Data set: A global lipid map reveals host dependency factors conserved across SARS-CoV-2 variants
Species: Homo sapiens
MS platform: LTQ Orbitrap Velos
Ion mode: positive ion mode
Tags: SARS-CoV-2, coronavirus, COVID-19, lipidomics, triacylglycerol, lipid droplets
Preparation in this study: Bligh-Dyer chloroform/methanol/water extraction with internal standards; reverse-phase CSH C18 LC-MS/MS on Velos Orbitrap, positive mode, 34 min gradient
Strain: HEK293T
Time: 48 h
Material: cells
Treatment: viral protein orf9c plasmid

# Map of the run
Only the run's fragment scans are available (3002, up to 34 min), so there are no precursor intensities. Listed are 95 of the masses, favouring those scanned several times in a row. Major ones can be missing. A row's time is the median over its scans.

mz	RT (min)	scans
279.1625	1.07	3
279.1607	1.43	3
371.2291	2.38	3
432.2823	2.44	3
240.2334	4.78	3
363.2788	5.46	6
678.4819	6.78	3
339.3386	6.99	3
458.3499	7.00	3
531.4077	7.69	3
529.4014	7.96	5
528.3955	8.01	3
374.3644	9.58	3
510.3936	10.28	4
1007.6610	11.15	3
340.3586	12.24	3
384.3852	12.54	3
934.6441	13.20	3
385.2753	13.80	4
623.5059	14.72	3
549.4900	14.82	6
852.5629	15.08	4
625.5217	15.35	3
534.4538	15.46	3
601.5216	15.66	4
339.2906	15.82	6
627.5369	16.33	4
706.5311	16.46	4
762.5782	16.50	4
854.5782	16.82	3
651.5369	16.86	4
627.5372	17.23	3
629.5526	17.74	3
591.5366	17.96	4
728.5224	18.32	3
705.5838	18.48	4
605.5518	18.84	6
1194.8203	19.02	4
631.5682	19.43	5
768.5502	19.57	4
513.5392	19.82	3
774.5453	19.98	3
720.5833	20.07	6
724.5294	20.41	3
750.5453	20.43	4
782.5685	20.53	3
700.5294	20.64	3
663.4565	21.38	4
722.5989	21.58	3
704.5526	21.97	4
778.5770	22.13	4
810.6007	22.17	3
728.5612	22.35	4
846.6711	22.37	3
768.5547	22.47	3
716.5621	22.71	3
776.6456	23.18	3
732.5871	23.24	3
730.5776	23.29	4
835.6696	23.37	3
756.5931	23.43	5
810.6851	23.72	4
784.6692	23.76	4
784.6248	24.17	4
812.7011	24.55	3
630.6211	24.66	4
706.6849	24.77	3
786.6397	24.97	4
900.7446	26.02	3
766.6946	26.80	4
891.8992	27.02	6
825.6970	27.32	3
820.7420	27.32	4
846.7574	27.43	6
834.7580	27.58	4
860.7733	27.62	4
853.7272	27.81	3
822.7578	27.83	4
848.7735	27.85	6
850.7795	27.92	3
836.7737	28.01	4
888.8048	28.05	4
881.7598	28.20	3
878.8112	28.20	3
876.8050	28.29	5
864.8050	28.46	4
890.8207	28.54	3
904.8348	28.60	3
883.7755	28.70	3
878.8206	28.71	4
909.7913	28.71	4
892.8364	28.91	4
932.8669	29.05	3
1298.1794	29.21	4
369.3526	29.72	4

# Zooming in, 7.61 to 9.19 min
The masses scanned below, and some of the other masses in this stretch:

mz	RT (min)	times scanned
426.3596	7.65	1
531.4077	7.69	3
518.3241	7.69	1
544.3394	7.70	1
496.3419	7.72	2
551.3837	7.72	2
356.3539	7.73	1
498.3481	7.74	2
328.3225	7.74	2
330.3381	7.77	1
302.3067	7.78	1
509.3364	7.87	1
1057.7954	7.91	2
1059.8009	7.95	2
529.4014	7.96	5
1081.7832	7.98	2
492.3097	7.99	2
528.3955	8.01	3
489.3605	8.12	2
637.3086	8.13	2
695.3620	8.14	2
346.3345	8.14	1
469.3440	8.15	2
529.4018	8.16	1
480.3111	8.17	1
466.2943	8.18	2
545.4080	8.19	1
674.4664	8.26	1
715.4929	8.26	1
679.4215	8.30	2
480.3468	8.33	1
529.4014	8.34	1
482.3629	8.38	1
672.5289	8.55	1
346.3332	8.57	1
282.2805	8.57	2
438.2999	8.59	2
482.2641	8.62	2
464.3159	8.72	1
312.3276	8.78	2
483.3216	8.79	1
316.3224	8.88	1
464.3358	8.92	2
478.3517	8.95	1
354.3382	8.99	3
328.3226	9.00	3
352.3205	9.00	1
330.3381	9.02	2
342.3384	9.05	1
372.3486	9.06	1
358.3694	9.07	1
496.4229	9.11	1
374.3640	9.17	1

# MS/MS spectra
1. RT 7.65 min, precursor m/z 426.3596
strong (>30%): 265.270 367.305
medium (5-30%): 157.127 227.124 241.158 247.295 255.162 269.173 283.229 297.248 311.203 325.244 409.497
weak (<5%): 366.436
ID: Ion formula probably C25H48NO4+. A better scan would help confirm this.

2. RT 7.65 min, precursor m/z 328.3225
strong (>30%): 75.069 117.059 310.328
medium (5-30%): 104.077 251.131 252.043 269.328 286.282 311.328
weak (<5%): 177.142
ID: Ion formula probably C20H42NO2+. Much of the strong signal is not assigned to this ion.

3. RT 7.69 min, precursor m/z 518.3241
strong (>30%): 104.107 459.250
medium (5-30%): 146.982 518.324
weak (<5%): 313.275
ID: Likely the lipid LPC 16:0 (C24H50NO7P, [M+Na]+). Estimated probability 0.73.
Fragment ions: 518.324: precursor; 459.250: C21H41NaO7P+ loss of C3H9N; 313.275: C19H37O3+; 146.982: C2H5NaO4P+; 104.107: C5H14NO+

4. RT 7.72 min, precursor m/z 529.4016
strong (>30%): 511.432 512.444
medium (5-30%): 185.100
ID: Ion formula probably C32H53N2O4+. Much of the strong signal is not assigned to this ion.

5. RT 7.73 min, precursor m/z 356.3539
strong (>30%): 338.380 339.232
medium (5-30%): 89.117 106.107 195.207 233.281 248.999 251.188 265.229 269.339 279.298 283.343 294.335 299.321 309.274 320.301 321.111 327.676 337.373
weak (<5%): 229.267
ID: Ion formula probably C22H46NO2+. Much of the strong signal is not assigned to this ion.

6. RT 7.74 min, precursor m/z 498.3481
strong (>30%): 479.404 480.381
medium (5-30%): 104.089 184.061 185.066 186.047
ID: Ion formula probably C24H51NO7P+. What was isolated is the M+2 isotope of that ion.

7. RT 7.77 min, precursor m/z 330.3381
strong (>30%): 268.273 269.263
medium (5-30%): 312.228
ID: Ion formula probably C20H44NO2+. Much of the strong signal is not assigned to this ion.

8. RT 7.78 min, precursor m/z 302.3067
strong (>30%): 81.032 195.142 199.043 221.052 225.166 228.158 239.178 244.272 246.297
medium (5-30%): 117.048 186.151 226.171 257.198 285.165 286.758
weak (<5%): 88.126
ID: The ion is C18H40NO2+. Much of the strong signal is not assigned to this ion.

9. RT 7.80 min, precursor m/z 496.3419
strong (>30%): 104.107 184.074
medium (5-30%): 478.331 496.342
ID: Comes out with scan 3, and together they fit one molecule, C24H50NO7P, as [M+Na]+ there and [M+H]+ here. LPC 16:0, C24H50NO7P, [M+H]+; lysophosphatidylcholine by its class-specific fragments. The spectrum gives chain length, not branching or attachment site.
Fragment ions: 496.342: precursor; 478.331: C24H49NO6P+ loss of H2O; 184.074: C5H15NO4P+; 104.107: C5H14NO+

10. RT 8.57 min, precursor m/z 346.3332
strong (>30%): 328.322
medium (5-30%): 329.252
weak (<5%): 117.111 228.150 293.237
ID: The ion is C20H44NO3+. Estimated probability 0.93.
Fragment ions: 328.322: C20H42NO2+ loss of H2O

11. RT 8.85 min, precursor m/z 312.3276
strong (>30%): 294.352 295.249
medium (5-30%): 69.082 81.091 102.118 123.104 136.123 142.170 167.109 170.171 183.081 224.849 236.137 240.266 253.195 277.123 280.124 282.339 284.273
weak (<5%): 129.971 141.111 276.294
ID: Ion formula probably C20H42NO+. A better scan would help confirm this. Much of the strong signal is not assigned to this ion.

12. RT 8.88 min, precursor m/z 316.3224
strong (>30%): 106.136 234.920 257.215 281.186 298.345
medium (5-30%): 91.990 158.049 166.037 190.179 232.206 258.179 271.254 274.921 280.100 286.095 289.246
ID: Ion formula probably C19H42NO2+. Much of the strong signal is not assigned to this ion.

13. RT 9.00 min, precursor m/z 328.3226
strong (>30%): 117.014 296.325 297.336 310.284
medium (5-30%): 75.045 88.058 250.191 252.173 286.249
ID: Ion formula probably C20H42NO2+. Much of the strong signal is not assigned to this ion.

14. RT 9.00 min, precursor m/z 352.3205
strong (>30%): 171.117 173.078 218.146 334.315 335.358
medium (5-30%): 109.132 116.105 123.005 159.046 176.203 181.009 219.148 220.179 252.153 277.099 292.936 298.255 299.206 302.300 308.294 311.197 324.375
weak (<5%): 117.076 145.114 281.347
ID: Ion formula probably C20H43NNaO2+. This ion alone may not settle the call. Much of the strong signal is not assigned to this ion.

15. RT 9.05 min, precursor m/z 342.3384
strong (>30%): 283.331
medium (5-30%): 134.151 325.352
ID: Ion formula probably C21H44NO2+. A better scan would help confirm this. Much of the strong signal is not assigned to this ion.

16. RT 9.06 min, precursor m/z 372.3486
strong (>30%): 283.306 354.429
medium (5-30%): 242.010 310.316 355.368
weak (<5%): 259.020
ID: Ion formula probably C22H46NO3+. A better scan would help confirm this. Much of the strong signal is not assigned to this ion.

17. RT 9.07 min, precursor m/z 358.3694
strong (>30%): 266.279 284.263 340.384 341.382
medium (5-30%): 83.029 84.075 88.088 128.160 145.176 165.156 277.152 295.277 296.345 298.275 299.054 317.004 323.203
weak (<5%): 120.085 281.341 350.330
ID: Ion formula probably C22H48NO2+. Much of the strong signal is not assigned to this ion.

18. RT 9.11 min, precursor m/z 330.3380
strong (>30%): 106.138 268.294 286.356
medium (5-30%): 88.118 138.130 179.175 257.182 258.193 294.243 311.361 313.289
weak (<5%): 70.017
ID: Ion formula probably C20H44NO2+. Much of the strong signal is not assigned to this ion.

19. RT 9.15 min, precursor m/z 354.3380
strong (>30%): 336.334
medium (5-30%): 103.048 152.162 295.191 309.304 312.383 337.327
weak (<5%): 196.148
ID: Ion formula probably C22H44NO2+. Much of the strong signal is not assigned to this ion.

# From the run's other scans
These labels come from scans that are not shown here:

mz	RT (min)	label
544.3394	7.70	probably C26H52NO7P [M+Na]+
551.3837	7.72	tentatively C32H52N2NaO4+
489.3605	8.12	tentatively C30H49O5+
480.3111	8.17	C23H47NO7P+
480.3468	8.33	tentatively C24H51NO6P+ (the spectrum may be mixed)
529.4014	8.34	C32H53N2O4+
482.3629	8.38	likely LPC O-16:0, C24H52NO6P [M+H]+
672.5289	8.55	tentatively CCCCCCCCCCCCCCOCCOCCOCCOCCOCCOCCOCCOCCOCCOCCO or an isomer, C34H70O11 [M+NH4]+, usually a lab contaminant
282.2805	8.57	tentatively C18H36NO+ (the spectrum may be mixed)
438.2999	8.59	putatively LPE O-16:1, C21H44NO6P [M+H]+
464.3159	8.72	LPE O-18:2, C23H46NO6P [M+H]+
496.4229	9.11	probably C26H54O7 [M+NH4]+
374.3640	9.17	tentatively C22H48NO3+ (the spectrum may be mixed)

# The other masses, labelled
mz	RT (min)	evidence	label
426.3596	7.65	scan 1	tentatively C25H48NO4+
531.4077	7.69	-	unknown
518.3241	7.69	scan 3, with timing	probably [M+Na]+ of the molecule that gives 496.3419 (LPC 16:0)
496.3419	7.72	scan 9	LPC 16:0, C24H50NO7P [M+H]+
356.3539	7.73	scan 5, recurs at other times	tentatively C22H46NO2+ (the spectrum may be mixed) (perhaps background, or a peak's tail)
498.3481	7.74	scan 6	perhaps an isotope peak of C24H51NO7P+
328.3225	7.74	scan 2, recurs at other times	tentatively C20H42NO2+ (the spectrum may be mixed) (perhaps background, or a peak's tail)
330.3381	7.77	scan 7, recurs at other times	tentatively C20H44NO2+ (the spectrum may be mixed) (perhaps background, or a peak's tail)
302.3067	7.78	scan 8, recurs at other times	probably C18H40NO2+ (the spectrum may be mixed) (perhaps background, or a peak's tail)
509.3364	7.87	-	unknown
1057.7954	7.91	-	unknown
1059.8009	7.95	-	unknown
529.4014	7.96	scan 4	tentatively C32H53N2O4+ (the spectrum may be mixed)
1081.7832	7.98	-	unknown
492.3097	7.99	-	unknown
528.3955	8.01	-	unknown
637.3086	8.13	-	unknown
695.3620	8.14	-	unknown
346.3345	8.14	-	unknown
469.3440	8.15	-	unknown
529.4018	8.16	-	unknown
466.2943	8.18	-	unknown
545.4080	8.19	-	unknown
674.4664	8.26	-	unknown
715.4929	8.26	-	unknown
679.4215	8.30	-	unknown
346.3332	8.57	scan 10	C20H44NO3+
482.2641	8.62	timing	probably [M+2Na-H]+ of the molecule that gives 438.2999 (putatively LPE O-16:1)
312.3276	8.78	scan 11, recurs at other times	tentatively C20H42NO+ (the spectrum may be mixed) (perhaps background, or a peak's tail)
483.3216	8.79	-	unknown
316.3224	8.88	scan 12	tentatively C19H42NO2+ (the spectrum may be mixed)
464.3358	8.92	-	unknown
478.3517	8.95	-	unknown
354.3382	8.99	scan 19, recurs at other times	tentatively C22H44NO2+ (the spectrum may be mixed) (perhaps background, or a peak's tail)
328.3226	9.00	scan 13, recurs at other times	tentatively C20H42NO2+ (the spectrum may be mixed) (perhaps background, or a peak's tail)
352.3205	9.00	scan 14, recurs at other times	tentatively C20H43NNaO2+ (the spectrum may be mixed) (perhaps background, or a peak's tail)
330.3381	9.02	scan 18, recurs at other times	tentatively C20H44NO2+ (the spectrum may be mixed) (perhaps background, or a peak's tail)
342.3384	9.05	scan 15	tentatively C21H44NO2+ (the spectrum may be mixed)
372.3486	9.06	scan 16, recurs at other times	tentatively C22H46NO3+ (the spectrum may be mixed) (perhaps background, or a peak's tail)
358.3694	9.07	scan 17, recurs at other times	tentatively C22H48NO2+ (the spectrum may be mixed) (perhaps background, or a peak's tail)

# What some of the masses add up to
- At 7.72 min, 2 masses probably come from one molecule, LPC 16:0 (C24H50NO7P): 496.3419 [M+H]+ and 518.3241 [M+Na]+.
- At 8.59 min, 2 masses probably come from one molecule, putatively LPE O-16:1 (C21H44NO6P): 438.2999 [M+H]+ and 482.2641 [M+2Na-H]+.